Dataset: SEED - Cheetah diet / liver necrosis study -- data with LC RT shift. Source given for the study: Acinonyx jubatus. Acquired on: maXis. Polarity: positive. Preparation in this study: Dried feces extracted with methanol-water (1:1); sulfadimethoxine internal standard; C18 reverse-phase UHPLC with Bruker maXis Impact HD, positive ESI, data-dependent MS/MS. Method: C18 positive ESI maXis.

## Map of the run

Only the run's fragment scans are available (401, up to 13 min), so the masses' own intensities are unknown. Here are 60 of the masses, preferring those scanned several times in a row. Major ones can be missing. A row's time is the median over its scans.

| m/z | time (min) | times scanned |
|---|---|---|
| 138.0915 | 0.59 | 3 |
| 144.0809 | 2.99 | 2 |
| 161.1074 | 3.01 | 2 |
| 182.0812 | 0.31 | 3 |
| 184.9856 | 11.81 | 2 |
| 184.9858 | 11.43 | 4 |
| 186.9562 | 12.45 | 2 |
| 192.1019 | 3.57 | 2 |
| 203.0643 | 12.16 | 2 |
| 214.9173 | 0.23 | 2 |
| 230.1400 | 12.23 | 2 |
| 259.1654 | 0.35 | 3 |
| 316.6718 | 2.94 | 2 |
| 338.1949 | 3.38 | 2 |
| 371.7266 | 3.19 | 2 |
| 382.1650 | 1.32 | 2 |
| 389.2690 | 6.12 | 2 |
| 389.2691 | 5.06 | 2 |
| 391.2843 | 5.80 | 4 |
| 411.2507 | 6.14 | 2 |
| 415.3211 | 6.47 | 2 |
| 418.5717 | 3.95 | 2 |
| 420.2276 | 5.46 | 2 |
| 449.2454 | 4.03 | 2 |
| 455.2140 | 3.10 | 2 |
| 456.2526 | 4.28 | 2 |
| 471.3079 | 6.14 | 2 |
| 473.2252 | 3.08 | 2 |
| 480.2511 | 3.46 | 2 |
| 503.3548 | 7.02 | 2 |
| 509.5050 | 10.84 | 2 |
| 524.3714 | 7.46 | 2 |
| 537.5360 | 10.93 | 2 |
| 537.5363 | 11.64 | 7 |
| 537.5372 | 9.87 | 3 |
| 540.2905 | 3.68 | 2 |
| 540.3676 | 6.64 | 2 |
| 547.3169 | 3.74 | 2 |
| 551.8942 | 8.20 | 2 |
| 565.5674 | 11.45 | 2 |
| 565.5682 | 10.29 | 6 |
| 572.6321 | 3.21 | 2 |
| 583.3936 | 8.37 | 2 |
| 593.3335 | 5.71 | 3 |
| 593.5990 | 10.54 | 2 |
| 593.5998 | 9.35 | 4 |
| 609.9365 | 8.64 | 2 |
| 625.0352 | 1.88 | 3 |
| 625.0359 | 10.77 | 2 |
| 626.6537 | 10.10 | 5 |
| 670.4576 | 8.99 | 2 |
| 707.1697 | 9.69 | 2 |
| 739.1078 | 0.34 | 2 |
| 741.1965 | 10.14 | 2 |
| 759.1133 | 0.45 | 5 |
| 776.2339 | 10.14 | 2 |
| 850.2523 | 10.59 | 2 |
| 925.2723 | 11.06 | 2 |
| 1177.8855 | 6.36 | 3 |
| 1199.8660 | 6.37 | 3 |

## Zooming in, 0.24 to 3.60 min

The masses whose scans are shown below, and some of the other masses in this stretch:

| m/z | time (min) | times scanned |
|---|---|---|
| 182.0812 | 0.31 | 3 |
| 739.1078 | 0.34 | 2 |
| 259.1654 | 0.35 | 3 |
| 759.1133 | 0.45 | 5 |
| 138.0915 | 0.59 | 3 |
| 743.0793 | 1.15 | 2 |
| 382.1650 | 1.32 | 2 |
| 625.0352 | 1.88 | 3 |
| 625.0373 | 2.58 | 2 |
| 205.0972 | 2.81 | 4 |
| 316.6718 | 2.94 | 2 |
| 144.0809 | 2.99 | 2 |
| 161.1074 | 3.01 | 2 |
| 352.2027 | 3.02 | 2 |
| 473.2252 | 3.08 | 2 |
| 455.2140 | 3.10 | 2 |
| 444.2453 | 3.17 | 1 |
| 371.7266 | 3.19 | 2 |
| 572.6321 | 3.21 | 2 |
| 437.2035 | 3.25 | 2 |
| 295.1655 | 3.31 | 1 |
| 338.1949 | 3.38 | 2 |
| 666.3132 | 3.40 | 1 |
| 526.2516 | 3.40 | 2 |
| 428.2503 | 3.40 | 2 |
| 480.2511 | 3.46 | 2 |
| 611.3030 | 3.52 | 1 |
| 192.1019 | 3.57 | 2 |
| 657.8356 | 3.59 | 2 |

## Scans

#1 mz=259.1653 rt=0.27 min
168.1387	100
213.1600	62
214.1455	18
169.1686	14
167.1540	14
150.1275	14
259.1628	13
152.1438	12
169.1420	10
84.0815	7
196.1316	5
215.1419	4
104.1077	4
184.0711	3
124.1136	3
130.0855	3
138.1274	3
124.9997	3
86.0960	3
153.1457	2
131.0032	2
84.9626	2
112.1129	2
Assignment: Ion C12H23N2O4+, likely [M+H]+ of C12H22N2O4; structure open.
Assigned peaks: 259.1628: precursor; 213.1600: C11H21N2O2+; 168.1387: C10H18NO+; 167.1540: C10H19N2+; 152.1438: C10H18N+; 150.1275: C10H16N+; 84.0815: C5H10N+

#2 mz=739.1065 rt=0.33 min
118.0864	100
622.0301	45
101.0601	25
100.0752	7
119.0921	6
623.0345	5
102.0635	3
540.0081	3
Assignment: Formula only (level 4): C23H21F3N8O17, [M+H]+.
Assigned peaks: 118.0864: C5H12NO2+; 101.0601: C5H9O2+; 100.0752: C5H10NO+

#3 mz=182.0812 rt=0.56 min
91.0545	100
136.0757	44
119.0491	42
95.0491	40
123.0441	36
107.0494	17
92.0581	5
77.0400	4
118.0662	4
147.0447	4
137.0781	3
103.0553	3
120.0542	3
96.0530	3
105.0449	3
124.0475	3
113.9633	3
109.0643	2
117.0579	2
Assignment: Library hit: Tyrosine; C9H11NO3; [M+H]+; NC(Cc1ccc(O)cc1)C(=O)O.
Assigned peaks: 147.0447: C9H7O2+; 136.0757: C8H10NO+ tyrosine immonium; 123.0441: C7H7O2+; 119.0491: C8H7O+; 118.0662: C8H8N+; 109.0643: C7H9O+ from *Cc1ccc(O)cc1; 107.0494: C7H7O+ hydroxybenzyl; 103.0553: C8H7+; 95.0491: C6H7O+ from *c1ccc(O)cc1; 91.0545: C7H7+ benzyl/tropylium

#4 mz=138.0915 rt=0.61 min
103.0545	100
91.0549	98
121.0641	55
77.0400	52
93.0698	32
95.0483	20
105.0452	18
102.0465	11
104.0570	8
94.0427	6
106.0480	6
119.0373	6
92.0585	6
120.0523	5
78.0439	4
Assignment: Tyramine, C8H11NO, [M+H]+, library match (level 2). SMILES NCCc1ccc(O)cc1 No standard was run, so an isomer is possible.
Assigned peaks: 121.0641: C8H9O+; 103.0545: C8H7+; 95.0483: C6H7O+; 93.0698: C7H9+; 91.0549: C7H7+ benzyl/tropylium

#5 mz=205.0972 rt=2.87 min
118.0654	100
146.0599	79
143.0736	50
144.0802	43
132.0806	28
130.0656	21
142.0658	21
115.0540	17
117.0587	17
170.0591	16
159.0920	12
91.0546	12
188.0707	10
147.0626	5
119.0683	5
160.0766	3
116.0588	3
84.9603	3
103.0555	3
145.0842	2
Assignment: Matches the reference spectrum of Tryptophan. Formula C11H12N2O2, ion [M+H]+, structure O=C(O)C(N)Cc1c[nH]c2ccccc12. Regioisomers cannot be ruled out by MS2.
Assigned peaks: 188.0707: C11H10NO2+; 159.0920: C10H11N2+ tryptophan immonium; 146.0599: C9H8NO+; 144.0802: C10H10N+; 143.0736: C10H9N+•; 142.0658: C10H8N+; 132.0806: C9H10N+ from *Cc1c[nH]c2ccccc12; 130.0656: C9H8N+ indolylmethyl (quinolinium); 118.0654: C8H8N+ from *c1c[nH]c2ccccc12; 115.0540: C9H7+; 91.0546: C7H7+

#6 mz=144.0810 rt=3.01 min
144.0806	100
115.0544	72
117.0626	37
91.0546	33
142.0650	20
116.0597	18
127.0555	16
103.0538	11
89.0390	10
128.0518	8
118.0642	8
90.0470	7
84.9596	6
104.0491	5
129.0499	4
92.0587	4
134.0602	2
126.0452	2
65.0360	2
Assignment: The ion is C10H10N+.
Assigned peaks: 144.0806: precursor; 115.0544: C9H7+; 104.0491: C7H6N+; 103.0538: C8H7+; 91.0546: C7H7+; 90.0470: C7H6+•; 89.0390: C7H5+

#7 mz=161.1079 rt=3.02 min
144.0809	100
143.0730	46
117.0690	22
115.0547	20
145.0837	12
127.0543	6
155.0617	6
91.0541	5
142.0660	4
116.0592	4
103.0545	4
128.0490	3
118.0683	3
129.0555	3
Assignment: [M+H]+ of C10H12N2, probably Tryptamine, NCCc1c[nH]c2ccccc12. Likely class: Indoles and derivatives.
Candidates for C10H12N2 [M+H]+, with the chance of each: Tryptamine, NCCc1c[nH]c2ccccc12: 0.83; something else: 0.17
Assigned peaks: 144.0809: C10H10N+; 143.0730: C10H9N+•; 115.0547: C9H7+; 103.0545: C8H7+; 91.0541: C7H7+

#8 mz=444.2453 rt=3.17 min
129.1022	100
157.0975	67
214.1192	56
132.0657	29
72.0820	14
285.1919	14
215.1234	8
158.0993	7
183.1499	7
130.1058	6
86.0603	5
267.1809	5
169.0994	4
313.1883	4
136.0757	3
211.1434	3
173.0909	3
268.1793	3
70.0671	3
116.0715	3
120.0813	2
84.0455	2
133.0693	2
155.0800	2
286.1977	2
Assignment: Ion C19H34N5O7+, likely [M+H]+ of C19H33N5O7; structure open. Likely class: Carboxylic acids and derivatives.
Candidates for C19H33N5O7 [M+H]+, with the chance of each: CC(C)C(NC(=O)CN)C(=O)NCC(=O)NC(C(=O)N1CC(O)CC1C(=O)O)C(C)C (in silico): 0.18; something else: 0.82
Assigned peaks: 313.1883: C14H25N4O4+; 285.1919: C13H25N4O3+; 214.1192: C9H16N3O3+; 183.1499: C10H19N2O+; 157.0975: C7H13N2O2+; 132.0657: C5H10NO3+; 129.1022: C6H13N2O+; 86.0603: C4H8NO+

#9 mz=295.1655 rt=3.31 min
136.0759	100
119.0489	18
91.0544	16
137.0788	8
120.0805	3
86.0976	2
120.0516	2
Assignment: Level 2: H-Tyr-Leu-OH | C15H22N2O4 | [M+H]+ | CC(C)CC(NC(=O)C(N)Cc1ccc(O)cc1)C(=O)O The isomer H-Tyr-Ile-OH (CCC(C)C(NC(=O)C(N)Cc1ccc(O)cc1)C(=O)O) fits about as well.
Assigned peaks: 136.0759: C8H10NO+; 119.0489: C8H7O+; 91.0544: C7H7+

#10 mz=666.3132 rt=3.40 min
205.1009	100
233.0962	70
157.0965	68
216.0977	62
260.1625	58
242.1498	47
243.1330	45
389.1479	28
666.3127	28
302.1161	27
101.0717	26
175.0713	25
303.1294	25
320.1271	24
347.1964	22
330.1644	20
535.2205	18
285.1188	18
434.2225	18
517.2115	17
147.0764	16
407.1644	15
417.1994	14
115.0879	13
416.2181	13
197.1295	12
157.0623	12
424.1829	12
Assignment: Ion C26H48N7O11S+, likely [M+H]+ of C26H47N7O11S; structure open. Likely class: Carboxylic acids and derivatives.
Assigned peaks: 666.3127: precursor; 417.1994: C17H29N4O8+; 416.2181: C14H34N5O7S+; 407.1644: C14H25N5O9+•; 347.1964: C19H27N2O4+; 330.1644: C18H24N3OS+; 260.1625: C12H18N7+; 243.1330: C9H17N5O3+•; 242.1498: C11H20N3O3+; 216.0977: C8H14N3O4+; 197.1295: C10H17N2O2+; 175.0713: C6H11N2O4+; 157.0965: C7H13N2O2+; 147.0764: C5H11N2O3+; 101.0717: C4H9N2O+

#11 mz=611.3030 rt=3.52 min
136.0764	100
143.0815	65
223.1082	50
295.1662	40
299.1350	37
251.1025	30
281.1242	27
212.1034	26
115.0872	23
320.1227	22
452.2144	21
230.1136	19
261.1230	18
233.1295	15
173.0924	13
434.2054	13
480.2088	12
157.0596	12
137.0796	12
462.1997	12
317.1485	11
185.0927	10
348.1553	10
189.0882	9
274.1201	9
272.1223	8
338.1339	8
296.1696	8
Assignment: Ion C27H43N6O10+, likely [M+H]+ of C27H42N6O10; structure open.
Candidates for C27H42N6O10 [M+H]+, with the chance of each: CC(C)CC(NC(=O)C(Cc1ccc(O)cc1)NC(=O)C(CO)NC(=O)C(CO)NC(=O)C(C)NC(=O)C(C)N)C(=O)O (in silico): 0.10; CCC(C)C(NC(=O)C(Cc1ccc(O)cc1)NC(=O)C(CO)NC(=O)C(CO)NC(=O)C(C)NC(=O)C(C)N)C(=O)O (in silico): 0.05; something else: 0.85
Assigned peaks: 480.2088: C21H30N5O8+; 462.1997: C21H28N5O7+; 452.2144: C20H30N5O7+; 348.1553: C17H22N3O5+; 261.1230: C14H17N2O3+; 251.1025: C12H15N2O4+; 233.1295: C13H17N2O2+; 230.1136: C9H16N3O4+; 223.1082: C11H15N2O3+; 212.1034: C9H14N3O3+; 189.0882: C8H9N6+; 185.0927: C8H13N2O3+; 173.0924: C7H13N2O3+; 143.0815: C6H11N2O2+; 136.0764: C8H10NO+; 115.0872: C5H11N2O+

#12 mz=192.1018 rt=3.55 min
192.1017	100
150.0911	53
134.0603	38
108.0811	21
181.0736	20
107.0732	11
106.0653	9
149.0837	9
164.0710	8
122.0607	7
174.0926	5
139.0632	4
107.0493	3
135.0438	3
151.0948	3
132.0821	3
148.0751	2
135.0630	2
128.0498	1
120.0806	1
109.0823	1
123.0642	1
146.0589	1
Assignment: The ion is C11H14NO2+.
Assigned peaks: 192.1017: precursor; 164.0710: C9H10NO2+; 150.0911: C9H12NO+; 149.0837: C9H11NO+•; 148.0751: C9H10NO+; 135.0438: C8H7O2+; 134.0603: C8H8NO+; 122.0607: C7H8NO+; 108.0811: C7H10N+; 107.0732: C7H9N+•; 107.0493: C7H7O+; 106.0653: C7H8N+

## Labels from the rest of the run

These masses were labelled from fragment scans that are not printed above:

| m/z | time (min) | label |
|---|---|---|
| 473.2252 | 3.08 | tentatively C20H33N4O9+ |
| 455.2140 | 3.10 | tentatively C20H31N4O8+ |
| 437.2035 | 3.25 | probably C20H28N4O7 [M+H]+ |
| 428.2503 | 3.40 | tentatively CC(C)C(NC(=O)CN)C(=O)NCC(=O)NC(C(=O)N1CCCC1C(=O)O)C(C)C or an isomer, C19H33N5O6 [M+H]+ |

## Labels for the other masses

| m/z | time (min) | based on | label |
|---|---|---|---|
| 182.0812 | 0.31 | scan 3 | putatively Tyrosine, C9H11NO3 [M+H]+ |
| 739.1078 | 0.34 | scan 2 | probably C23H21F3N8O17 [M+H]+ |
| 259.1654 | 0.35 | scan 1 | probably C12H22N2O4 [M+H]+ |
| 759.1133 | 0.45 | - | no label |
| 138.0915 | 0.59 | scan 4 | putatively Tyramine, C8H11NO [M+H]+ |
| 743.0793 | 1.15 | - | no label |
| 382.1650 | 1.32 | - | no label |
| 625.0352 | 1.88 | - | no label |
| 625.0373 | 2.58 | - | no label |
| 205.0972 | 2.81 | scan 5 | putatively Tryptophan, C11H12N2O2 [M+H]+ |
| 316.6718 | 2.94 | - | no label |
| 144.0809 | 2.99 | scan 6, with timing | probably [M+H-NH3]+ of the molecule that gives 161.1074 (likely Tryptamine) |
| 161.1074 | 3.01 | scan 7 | likely Tryptamine, C10H12N2 [M+H]+ |
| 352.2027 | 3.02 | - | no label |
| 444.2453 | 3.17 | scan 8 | probably C19H33N5O7 [M+H]+ |
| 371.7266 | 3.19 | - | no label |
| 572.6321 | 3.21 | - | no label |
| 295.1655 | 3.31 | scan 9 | putatively H-Tyr-Leu-OH or an isomer, C15H22N2O4 [M+H]+ |
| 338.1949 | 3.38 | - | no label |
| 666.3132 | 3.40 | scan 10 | probably C26H47N7O11S [M+H]+ |
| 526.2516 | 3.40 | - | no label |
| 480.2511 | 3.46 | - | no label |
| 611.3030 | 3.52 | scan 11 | probably C27H42N6O10 [M+H]+ |
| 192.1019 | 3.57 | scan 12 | C11H14NO2+ |
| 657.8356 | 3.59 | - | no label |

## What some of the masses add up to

- At 3.01 min, 2 masses probably come from one molecule, likely Tryptamine (C10H12N2): 161.1074 [M+H]+ and 144.0809 [M+H-NH3]+.